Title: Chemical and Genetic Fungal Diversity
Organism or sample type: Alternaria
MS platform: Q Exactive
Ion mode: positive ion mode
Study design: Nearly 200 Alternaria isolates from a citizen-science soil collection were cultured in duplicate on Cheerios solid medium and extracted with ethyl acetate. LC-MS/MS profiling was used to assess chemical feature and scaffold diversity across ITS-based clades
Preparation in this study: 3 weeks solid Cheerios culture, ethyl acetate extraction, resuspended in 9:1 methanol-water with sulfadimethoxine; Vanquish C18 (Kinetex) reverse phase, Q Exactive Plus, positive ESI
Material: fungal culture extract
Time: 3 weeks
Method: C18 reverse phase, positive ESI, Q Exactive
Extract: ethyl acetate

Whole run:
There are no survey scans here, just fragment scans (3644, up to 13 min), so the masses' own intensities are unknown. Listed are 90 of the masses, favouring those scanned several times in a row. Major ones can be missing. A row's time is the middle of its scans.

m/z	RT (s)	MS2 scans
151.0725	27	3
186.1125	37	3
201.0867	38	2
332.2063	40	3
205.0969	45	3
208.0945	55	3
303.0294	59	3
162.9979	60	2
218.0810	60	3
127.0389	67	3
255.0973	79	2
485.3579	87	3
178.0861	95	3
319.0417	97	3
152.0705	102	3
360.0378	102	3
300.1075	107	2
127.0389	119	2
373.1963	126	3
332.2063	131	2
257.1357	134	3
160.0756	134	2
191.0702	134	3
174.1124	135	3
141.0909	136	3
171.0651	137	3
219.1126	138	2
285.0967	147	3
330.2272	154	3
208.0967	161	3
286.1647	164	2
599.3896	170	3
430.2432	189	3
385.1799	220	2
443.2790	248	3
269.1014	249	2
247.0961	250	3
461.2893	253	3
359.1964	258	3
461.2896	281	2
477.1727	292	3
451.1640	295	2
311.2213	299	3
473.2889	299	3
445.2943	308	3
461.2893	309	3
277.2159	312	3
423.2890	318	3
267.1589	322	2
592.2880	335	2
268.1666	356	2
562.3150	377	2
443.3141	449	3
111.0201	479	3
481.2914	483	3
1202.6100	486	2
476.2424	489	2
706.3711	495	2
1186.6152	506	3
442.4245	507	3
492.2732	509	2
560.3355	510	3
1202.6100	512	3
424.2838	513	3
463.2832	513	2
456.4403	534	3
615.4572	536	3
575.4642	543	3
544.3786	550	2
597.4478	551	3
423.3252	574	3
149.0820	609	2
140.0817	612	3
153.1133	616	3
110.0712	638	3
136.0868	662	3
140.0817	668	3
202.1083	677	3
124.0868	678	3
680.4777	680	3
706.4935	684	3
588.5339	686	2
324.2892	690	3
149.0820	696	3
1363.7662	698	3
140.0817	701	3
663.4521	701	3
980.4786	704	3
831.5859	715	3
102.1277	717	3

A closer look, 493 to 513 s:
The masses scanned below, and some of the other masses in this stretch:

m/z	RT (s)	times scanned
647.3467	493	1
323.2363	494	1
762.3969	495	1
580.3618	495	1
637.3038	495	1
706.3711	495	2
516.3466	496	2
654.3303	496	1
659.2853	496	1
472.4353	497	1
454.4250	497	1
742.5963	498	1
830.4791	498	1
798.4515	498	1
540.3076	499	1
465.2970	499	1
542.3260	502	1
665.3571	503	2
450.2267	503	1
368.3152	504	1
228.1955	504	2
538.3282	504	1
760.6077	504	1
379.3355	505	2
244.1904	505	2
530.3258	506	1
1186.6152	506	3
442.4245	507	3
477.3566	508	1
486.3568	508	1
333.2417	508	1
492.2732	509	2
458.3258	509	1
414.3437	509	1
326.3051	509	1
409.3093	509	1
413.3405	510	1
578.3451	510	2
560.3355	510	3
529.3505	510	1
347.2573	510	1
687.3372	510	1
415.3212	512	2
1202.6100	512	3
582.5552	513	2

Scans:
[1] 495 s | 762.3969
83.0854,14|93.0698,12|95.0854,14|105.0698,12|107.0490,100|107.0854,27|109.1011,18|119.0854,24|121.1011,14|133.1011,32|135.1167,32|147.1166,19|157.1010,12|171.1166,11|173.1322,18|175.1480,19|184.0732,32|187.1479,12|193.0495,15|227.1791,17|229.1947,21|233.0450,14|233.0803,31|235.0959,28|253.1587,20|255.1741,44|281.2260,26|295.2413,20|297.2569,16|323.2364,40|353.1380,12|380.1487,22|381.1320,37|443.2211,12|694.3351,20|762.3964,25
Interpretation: Mass differences fit C5H8 to 694.3351. Low-mass fragments fit 173.1322 C13H17+, 171.1166 C13H15+, 157.1010 C12H13+, 147.1166 C11H15+, 135.1167 C10H15+, 133.1011 C10H13+, 119.0854 C9H11+, 109.1011 C8H13+, 107.0854 C8H11+, 107.0490 C7H7O+, 105.0698 C8H9+, 95.0854 C7H11+, 93.0698 C7H9+, 83.0854 C6H11+.

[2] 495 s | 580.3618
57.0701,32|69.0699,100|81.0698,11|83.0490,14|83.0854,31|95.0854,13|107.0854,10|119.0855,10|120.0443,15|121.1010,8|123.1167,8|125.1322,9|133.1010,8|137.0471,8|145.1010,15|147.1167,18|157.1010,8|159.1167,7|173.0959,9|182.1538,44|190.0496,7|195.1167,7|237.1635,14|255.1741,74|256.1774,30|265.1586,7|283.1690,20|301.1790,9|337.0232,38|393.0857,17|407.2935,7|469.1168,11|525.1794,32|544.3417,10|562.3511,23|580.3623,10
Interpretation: Mass differences fit H2O to 562.3511. Ranked ion formulas (unconfirmed): C35H50NO6+, score 0.75. If C35H50NO6+: assigned product ions: 562.3511 C35H48NO5+, 544.3417 C35H46NO4+, 407.2935 C28H39O2+, 301.1790 C19H25O3+, 283.1690 C19H23O2+, 265.1586 C19H21O+, 255.1741 C18H23O+, 237.1635 C18H21+, 195.1167 C15H15+, 190.0496 C10H8NO3+, 182.1538 C11H20NO+, 173.0959 C12H13O+, 159.1167 C12H15+, 157.1010 C12H13+, 147.1167 C11H15+, 145.1010 C11H13+, 133.1010 C10H13+, 125.1322 C9H17+, 123.1167 C9H15+, 120.0443 C7H6NO+, 119.0855 C9H11+, 107.0854 C8H11+, 95.0854 C7H11+, 83.0854 C6H11+, 83.0490 C5H7O+, 81.0698 C6H9+, 69.0699 C5H9+, 57.0701 C4H9+.

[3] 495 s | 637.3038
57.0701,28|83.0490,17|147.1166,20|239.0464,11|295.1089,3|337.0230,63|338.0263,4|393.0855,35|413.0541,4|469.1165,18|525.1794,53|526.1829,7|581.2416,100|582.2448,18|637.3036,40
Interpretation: Ion formula probably C33H51O8P2+.
Peak formulas, by exact mass: 57.0701 C4H9+; 83.0490 C5H7O+; 147.1166 C11H15+; 239.0464 C11H12O4P+; 337.0230 C11H15O8P2+; 393.0855 C15H23O8P2+; 469.1165 C21H27O8P2+ loss of C12H24; 525.1794 C25H35O8P2+ loss of C8H16; 581.2416 C29H43O8P2+ loss of C4H8; 637.3036 C33H51O8P2+ (precursor)
Possible structures for C33H50O8P2 [M+H]+ (probability): 0.47 CC(C)(C)c1ccc(OP2(=O)OCC3(CO2)COP(=O)(Oc2ccc(C(C)(C)C)cc2C(C)(C)C)OC3)c(C(C)(C)C)c1; 0.53 something else

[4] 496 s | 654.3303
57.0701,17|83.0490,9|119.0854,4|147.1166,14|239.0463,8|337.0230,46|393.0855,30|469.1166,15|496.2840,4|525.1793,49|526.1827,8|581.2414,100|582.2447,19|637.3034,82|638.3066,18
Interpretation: [M+NH4]+ of C33H50O8P2; best candidate, uncertain: CC(C)(C)c1ccc(OP2(=O)OCC3(CO2)COP(=O)(Oc2ccc(C(C)(C)C)cc2C(C)(C)C)OC3)c(C(C)(C)C)c1. Class: Organic phosphoric acids and derivatives.
Peak formulas, by exact mass: 57.0701 C4H9+; 83.0490 C5H7O+; 147.1166 C11H15+; 239.0463 C11H12O4P+; 337.0230 C11H15O8P2+; 393.0855 C15H23O8P2+; 469.1166 C21H27O8P2+ loss of C12H27N; 525.1793 C25H35O8P2+ loss of C8H19N; 581.2414 C29H43O8P2+ loss of C4H11N; 637.3034 C33H51O8P2+ loss of NH3
Possible structures for C33H50O8P2 [M+NH4]+ (probability): 0.64 CC(C)(C)c1ccc(OP2(=O)OCC3(CO2)COP(=O)(Oc2ccc(C(C)(C)C)cc2C(C)(C)C)OC3)c(C(C)(C)C)c1; 0.36 something else

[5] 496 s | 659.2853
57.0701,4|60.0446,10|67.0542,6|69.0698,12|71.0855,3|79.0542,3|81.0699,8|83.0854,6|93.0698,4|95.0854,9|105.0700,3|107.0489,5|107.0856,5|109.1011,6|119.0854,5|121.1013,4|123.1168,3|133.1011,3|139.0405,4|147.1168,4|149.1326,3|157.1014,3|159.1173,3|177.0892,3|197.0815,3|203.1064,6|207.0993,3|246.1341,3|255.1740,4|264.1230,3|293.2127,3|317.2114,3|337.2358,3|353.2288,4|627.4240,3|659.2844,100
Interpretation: Appears at about the same time as scan 4, and the two masses fit one molecule, C33H50O8P2, as [M+NH4]+ there and [M+Na]+ here. [M+Na]+ of C33H50O8P2; best candidate, uncertain: CC(C)(C)c1ccc(OP2(=O)OCC3(CO2)COP(=O)(Oc2ccc(C(C)(C)C)cc2C(C)(C)C)OC3)c(C(C)(C)C)c1. Another ion of the same compound would help confirm this.
Peak formulas, by exact mass: 57.0701 C4H9+; 67.0542 C5H7+; 69.0698 C5H9+; 71.0855 C5H11+; 79.0542 C6H7+; 81.0699 C6H9+; 83.0854 C6H11+; 93.0698 C7H9+; 95.0854 C7H11+; 105.0700 C8H9+; 107.0489 C7H7O+; 107.0856 C8H11+; 109.1011 C8H13+; 119.0854 C9H11+; 123.1168 C9H15+; 133.1011 C10H13+; 147.1168 C11H15+; 149.1326 C11H17+; 157.1014 C12H13+; 159.1173 C12H15+; 177.0892 C9H14NaO2+; 197.0815 C10H13O4+; 203.1064 C13H15O2+; 207.0993 C10H16NaO3+; 255.1740 C18H23O+; 317.2114 C20H29O3+; 337.2358 C20H33O4+; 353.2288 C18H34NaO5+; 659.2844 C33H50NaO8P2+ (precursor)

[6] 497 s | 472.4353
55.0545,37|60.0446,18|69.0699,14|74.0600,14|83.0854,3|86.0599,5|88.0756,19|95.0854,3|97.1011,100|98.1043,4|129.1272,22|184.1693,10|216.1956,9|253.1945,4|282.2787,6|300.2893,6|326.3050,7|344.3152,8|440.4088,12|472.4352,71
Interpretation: Ion formula C28H58NO4+; adduct and structure open.
Peak formulas, by exact mass: 55.0545 C4H7+; 60.0446 C2H6NO+; 69.0699 C5H9+; 74.0600 C3H8NO+; 86.0599 C4H8NO+; 88.0756 C4H10NO+; 97.1011 C7H13+; 129.1272 C8H17O+; 184.1693 C11H22NO+; 216.1956 C12H26NO2+; 282.2787 C18H36NO+ loss of C10H22O3; 300.2893 C18H38NO2+ loss of C10H20O2; 326.3050 C20H40NO2+ loss of C8H18O2; 344.3152 C20H42NO3+ loss of C8H16O; 440.4088 C27H54NO3+ loss of CH4O; 472.4352 C28H58NO4+ (precursor)

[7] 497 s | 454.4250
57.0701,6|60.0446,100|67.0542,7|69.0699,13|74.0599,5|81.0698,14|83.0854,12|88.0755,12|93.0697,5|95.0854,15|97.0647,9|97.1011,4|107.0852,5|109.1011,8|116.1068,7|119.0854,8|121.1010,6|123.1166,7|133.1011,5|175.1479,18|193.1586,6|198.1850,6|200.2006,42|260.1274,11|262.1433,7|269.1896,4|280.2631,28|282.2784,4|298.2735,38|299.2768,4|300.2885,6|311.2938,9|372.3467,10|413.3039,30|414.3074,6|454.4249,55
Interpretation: Ion formula C28H56NO3+; adduct and structure open.
Peak formulas, by exact mass: 57.0701 C4H9+; 60.0446 C2H6NO+; 67.0542 C5H7+; 69.0699 C5H9+; 74.0599 C3H8NO+; 81.0698 C6H9+; 83.0854 C6H11+; 88.0755 C4H10NO+; 93.0697 C7H9+; 95.0854 C7H11+; 97.0647 C6H9O+; 97.1011 C7H13+; 107.0852 C8H11+; 109.1011 C8H13+; 116.1068 C6H14NO+; 119.0854 C9H11+; 123.1166 C9H15+; 133.1011 C10H13+; 175.1479 C13H19+; 193.1586 C13H21O+; 198.1850 C12H24NO+; 200.2006 C12H26NO+; 280.2631 C18H34NO+ loss of C10H22O2; 282.2784 C18H36NO+ loss of C10H20O2; 298.2735 C18H36NO2+ loss of C10H20O; 300.2885 C18H38NO2+ loss of C10H18O; 311.2938 C20H39O2+ loss of C8H17NO; 372.3467 C22H46NO3+ loss of C6H10; 454.4249 C28H56NO3+ (precursor)

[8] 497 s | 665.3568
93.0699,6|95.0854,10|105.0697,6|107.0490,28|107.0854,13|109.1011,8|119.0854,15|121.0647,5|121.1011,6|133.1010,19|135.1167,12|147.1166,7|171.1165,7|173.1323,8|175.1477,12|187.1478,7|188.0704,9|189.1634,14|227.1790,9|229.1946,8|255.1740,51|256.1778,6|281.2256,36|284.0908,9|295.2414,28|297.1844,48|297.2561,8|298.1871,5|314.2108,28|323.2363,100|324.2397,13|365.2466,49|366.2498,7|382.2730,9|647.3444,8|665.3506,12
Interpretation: Low-mass fragments fit 173.1323 C13H17+, 171.1165 C13H15+, 147.1166 C11H15+, 135.1167 C10H15+, 133.1010 C10H13+, 121.0647 C8H9O+, 119.0854 C9H11+, 109.1011 C8H13+, 107.0854 C8H11+, 107.0490 C7H7O+, 105.0697 C8H9+, 95.0854 C7H11+, 93.0699 C7H9+. Ranked ion formulas (unconfirmed): C41H49N2O6+, score 0.31.

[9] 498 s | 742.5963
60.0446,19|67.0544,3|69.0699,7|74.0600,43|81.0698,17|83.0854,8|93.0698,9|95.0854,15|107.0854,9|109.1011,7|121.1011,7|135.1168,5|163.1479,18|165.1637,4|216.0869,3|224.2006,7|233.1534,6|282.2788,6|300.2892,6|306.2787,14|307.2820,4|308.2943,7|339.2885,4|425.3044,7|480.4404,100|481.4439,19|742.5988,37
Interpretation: Ion formula probably C46H80NO6+.
Peak formulas, by exact mass: 60.0446 C2H6NO+; 69.0699 C5H9+; 74.0600 C3H8NO+; 81.0698 C6H9+; 83.0854 C6H11+; 93.0698 C7H9+; 95.0854 C7H11+; 107.0854 C8H11+; 109.1011 C8H13+; 135.1168 C10H15+; 163.1479 C12H19+; 165.1637 C12H21+; 224.2006 C14H26NO+; 233.1534 C15H21O2+; 282.2788 C18H36NO+; 300.2892 C18H38NO2+; 306.2787 C20H36NO+; 308.2943 C20H38NO+; 425.3044 C28H41O3+; 480.4404 C30H58NO3+; 742.5988 C46H80NO6+ (precursor)

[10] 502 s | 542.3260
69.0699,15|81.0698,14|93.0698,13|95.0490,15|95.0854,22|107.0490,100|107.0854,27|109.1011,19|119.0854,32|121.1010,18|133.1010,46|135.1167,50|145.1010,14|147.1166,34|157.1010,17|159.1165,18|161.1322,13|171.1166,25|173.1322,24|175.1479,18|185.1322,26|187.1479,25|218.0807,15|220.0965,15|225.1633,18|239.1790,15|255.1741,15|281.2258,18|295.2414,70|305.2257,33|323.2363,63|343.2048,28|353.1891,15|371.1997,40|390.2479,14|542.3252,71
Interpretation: Ion formula probably C35H44NO4+.
Peak formulas, by exact mass: 69.0699 C5H9+; 81.0698 C6H9+; 93.0698 C7H9+; 95.0490 C6H7O+; 95.0854 C7H11+; 107.0490 C7H7O+; 107.0854 C8H11+; 109.1011 C8H13+; 119.0854 C9H11+; 133.1010 C10H13+; 135.1167 C10H15+; 145.1010 C11H13+; 147.1166 C11H15+; 157.1010 C12H13+; 159.1165 C12H15+; 161.1322 C12H17+; 171.1166 C13H15+; 173.1322 C13H17+; 175.1479 C13H19+; 185.1322 C14H17+; 187.1479 C14H19+; 218.0807 C12H12NO3+; 220.0965 C12H14NO3+; 225.1633 C17H21+; 239.1790 C18H23+; 255.1741 C18H23O+; 281.2258 C21H29+; 295.2414 C22H31+; 305.2257 C23H29+; 323.2363 C23H31O+; 343.2048 C25H27O+ loss of C10H17NO3; 353.1891 C26H25O+ loss of C9H19NO3; 371.1997 C26H27O2+ loss of C9H17NO2; 542.3252 C35H44NO4+ (precursor)

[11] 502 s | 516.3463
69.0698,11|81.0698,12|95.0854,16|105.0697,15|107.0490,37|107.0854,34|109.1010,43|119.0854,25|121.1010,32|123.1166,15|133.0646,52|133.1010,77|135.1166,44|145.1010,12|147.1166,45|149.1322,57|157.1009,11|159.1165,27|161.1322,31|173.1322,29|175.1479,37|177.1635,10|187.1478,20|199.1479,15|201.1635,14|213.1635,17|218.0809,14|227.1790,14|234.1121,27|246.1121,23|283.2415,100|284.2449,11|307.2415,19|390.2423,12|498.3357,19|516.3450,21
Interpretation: Level 4: C34H46NO3+.
Peak formulas, by exact mass: 69.0698 C5H9+; 81.0698 C6H9+; 95.0854 C7H11+; 105.0697 C8H9+; 107.0490 C7H7O+; 107.0854 C8H11+; 109.1010 C8H13+; 119.0854 C9H11+; 123.1166 C9H15+; 133.0646 C9H9O+; 133.1010 C10H13+; 135.1166 C10H15+; 145.1010 C11H13+; 147.1166 C11H15+; 149.1322 C11H17+; 157.1009 C12H13+; 159.1165 C12H15+; 161.1322 C12H17+; 173.1322 C13H17+; 175.1479 C13H19+; 177.1635 C13H21+; 187.1478 C14H19+; 199.1479 C15H19+; 201.1635 C15H21+; 213.1635 C16H21+; 218.0809 C12H12NO3+; 227.1790 C17H23+; 234.1121 C13H16NO3+; 246.1121 C14H16NO3+; 283.2415 C21H31+; 307.2415 C23H31+; 390.2423 C26H32NO2+ loss of C8H14O; 498.3357 C34H44NO2+ loss of H2O; 516.3450 C34H46NO3+ (precursor)

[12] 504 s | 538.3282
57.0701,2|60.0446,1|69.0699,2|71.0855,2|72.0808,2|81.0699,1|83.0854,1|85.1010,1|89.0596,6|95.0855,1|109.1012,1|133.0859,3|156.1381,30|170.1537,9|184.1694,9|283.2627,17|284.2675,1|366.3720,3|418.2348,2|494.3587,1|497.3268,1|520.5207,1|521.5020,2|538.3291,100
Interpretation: Ranked ion formulas (unconfirmed): C29H49NO6P+, score 0.63. If right, neutral C29H48NO6P, [M+H]+. If C29H49NO6P+: assigned product ions: 418.2348 C20H37NO6P+, 283.2627 C18H35O2+, 184.1694 C11H22NO+, 170.1537 C10H20NO+, 156.1381 C9H18NO+, 95.0855 C7H11+, 85.1010 C6H13+, 81.0699 C6H9+, 72.0808 C4H10N+, 71.0855 C5H11+, 69.0699 C5H9+, 57.0701 C4H9+.

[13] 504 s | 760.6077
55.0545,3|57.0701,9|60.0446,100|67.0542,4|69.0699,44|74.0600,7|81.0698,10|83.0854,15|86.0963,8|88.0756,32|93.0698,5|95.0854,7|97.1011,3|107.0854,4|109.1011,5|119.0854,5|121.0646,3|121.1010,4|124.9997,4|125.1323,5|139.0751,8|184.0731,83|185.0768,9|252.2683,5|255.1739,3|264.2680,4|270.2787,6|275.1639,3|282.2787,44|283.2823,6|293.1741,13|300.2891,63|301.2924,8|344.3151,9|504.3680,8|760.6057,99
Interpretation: Low-mass fragments fit 125.1323 C9H17+, 119.0854 C9H11+, 95.0854 C7H11+, 88.0756 C4H10NO+, 86.0963 C5H12N+, 83.0854 C6H11+, 81.0698 C6H9+, 74.0600 C3H8NO+, 69.0699 C5H9+, 60.0446 C2H6NO+, 57.0701 C4H9+.

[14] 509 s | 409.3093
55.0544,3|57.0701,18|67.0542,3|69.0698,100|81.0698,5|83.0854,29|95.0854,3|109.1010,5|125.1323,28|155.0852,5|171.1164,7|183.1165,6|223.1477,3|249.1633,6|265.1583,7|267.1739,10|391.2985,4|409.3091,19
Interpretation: Ion formula C28H41O2+; adduct and structure open.
Peak formulas, by exact mass: 57.0701 C4H9+; 69.0698 C5H9+; 81.0698 C6H9+; 83.0854 C6H11+; 109.1010 C8H13+; 125.1323 C9H17+; 155.0852 C12H11+; 171.1164 C13H15+; 183.1165 C14H15+; 249.1633 C19H21+ loss of C9H20O2; 265.1583 C19H21O+ loss of C9H20O; 267.1739 C19H23O+ loss of C9H18O; 391.2985 C28H39O+ loss of H2O; 409.3091 C28H41O2+ (precursor)

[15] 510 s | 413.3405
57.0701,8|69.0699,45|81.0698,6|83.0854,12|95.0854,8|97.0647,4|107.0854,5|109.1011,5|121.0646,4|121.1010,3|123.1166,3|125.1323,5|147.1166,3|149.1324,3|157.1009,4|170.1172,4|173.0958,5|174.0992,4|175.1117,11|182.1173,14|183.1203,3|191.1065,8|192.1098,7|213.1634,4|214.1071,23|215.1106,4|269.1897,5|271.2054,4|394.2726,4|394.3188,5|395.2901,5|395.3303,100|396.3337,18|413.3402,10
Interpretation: Ion formula C28H45O2+; adduct and structure open.
Peak formulas, by exact mass: 57.0701 C4H9+; 69.0699 C5H9+; 81.0698 C6H9+; 83.0854 C6H11+; 95.0854 C7H11+; 107.0854 C8H11+; 109.1011 C8H13+; 125.1323 C9H17+; 157.1009 C12H13+; 173.0958 C12H13O+; 175.1117 C12H15O+; 191.1065 C12H15O2+; 269.1897 C19H25O+ loss of C9H20O; 271.2054 C19H27O+ loss of C9H18O; 395.3303 C28H43O+ loss of H2O; 413.3402 C28H45O2+ (precursor)

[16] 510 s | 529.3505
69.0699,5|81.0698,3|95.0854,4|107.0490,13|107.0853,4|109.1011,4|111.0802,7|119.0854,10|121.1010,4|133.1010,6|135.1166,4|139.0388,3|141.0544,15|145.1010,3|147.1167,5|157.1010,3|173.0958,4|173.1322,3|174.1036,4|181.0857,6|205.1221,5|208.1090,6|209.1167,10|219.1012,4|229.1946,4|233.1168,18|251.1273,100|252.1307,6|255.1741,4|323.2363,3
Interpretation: Ion formula probably C32H49O6+. Another ion of the same compound would help confirm this.
Peak formulas, by exact mass: 69.0699 C5H9+; 95.0854 C7H11+; 107.0490 C7H7O+; 107.0853 C8H11+; 109.1011 C8H13+; 111.0802 C7H11O+; 119.0854 C9H11+; 133.1010 C10H13+; 135.1166 C10H15+; 141.0544 C7H9O3+; 147.1167 C11H15+; 181.0857 C10H13O3+; 205.1221 C13H17O2+; 209.1167 C12H17O3+; 233.1168 C14H17O3+; 251.1273 C14H19O4+

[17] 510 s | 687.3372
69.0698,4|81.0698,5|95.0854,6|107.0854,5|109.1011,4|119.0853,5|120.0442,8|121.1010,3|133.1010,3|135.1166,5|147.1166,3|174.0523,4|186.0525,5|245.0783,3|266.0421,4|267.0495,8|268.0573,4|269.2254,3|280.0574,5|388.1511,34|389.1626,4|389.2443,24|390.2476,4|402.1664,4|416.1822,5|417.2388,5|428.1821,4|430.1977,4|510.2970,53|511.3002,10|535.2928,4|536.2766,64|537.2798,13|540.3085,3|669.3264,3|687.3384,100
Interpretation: Low-mass fragments fit 135.1166 C10H15+, 133.1010 C10H13+, 119.0853 C9H11+, 109.1011 C8H13+, 107.0854 C8H11+, 95.0854 C7H11+, 81.0698 C6H9+, 69.0698 C5H9+. Ranked ion formulas (unconfirmed): C38H47N4O8+, score 0.09.

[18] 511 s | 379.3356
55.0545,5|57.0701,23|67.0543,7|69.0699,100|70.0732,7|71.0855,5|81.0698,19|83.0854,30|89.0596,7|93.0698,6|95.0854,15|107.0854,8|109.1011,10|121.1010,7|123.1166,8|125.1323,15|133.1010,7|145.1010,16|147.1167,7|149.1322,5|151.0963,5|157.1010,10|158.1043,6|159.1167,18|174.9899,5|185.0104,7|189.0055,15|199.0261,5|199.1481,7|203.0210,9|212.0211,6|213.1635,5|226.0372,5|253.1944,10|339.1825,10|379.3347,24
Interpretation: Ion formula C28H43+; adduct and structure open. Class: Steroids and steroid derivatives.
Peak formulas, by exact mass: 55.0545 C4H7+; 57.0701 C4H9+; 67.0543 C5H7+; 69.0699 C5H9+; 71.0855 C5H11+; 81.0698 C6H9+; 83.0854 C6H11+; 93.0698 C7H9+; 95.0854 C7H11+; 107.0854 C8H11+; 109.1011 C8H13+; 123.1166 C9H15+; 125.1323 C9H17+; 133.1010 C10H13+; 145.1010 C11H13+; 147.1167 C11H15+; 149.1322 C11H17+; 157.1010 C12H13+; 159.1167 C12H15+; 199.1481 C15H19+ loss of C13H24; 213.1635 C16H21+ loss of C12H22; 253.1944 C19H25+ loss of C9H18; 379.3347 C28H43+ (precursor)
Possible structures (probability): 0.26 Ergosterol, CC(C)C(C)C=CC(C)C1CCC2C3=CC=C4CC(O)CCC4(C)C3CCC21C as [M+H-H2O]+; 0.08 CC(C)C(C)C=CC(C)C1CCC2C3C(O)C=C4CC(O)CCC4(C)C3CCC12C as [M+H-2H2O]+; 0.04 CC1=C(C=CC2=CCCC3(C)C2CCC3C(C)C=CC(C)C(C)C)CC(O)CC1 as [M+H-H2O]+; 0.03 ergosta-7,22-diene-3beta,6beta-diol, CC(C)C(C)C=CC(C)C1CCC2C3=CC(O)C4CC(O)CCC4(C)C3CCC21C as [M+H-2H2O]+; 0.59 something else

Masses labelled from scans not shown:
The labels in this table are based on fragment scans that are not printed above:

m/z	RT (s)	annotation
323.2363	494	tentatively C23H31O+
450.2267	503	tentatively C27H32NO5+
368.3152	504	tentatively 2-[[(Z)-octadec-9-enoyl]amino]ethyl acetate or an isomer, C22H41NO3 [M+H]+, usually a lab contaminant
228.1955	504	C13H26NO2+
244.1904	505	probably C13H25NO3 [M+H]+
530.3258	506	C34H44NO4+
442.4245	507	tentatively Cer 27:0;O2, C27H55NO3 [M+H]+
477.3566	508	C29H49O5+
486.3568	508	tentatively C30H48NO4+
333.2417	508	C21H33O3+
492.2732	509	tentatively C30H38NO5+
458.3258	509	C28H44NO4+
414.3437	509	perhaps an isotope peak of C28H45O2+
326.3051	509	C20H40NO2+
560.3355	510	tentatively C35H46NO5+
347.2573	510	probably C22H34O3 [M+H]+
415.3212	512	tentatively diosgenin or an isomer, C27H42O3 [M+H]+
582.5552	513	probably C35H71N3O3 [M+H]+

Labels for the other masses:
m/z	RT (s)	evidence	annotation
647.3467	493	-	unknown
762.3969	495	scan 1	unknown
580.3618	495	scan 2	unknown
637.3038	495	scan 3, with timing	probably [M+H]+ of the molecule that gives 654.3303 (C33H50O8P2), usually a lab contaminant
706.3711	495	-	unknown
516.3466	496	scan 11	C34H46NO3+
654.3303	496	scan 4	tentatively CC(C)(C)c1ccc(OP2(=O)OCC3(CO2)COP(=O)(Oc2ccc(C(C)(C)C)cc2C(C)(C)C)OC3)c(C(C)(C)C)c1, C33H50O8P2 [M+NH4]+, usually a lab contaminant
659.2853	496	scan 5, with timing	probably [M+Na]+ of the molecule that gives 654.3303 (C33H50O8P2), usually a lab contaminant
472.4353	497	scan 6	C28H58NO4+
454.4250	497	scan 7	C28H56NO3+
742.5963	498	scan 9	tentatively C46H80NO6+
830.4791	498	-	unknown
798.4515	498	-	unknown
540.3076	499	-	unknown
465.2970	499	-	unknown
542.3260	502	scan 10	tentatively C35H44NO4+
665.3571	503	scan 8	unknown
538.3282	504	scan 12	unknown
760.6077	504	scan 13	unknown
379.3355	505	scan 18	C28H43+
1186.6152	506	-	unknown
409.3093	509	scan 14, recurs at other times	C28H41O2+ (perhaps background, or a peak's tail)
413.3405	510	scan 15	C28H45O2+
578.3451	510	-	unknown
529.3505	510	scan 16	tentatively C32H49O6+
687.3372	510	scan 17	unknown
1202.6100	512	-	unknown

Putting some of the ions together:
- At 496 s, 3 masses probably come from one molecule, tentatively CC(C)(C)c1ccc(OP2(=O)OCC3(CO2)COP(=O)(Oc2ccc(C(C)(C)C)cc2C(C)(C)C)OC3)c(C(C)(C)C)c1 (C33H50O8P2), usually a lab contaminant: 654.3303 [M+NH4]+, 637.3038 [M+H]+ and 659.2853 [M+Na]+.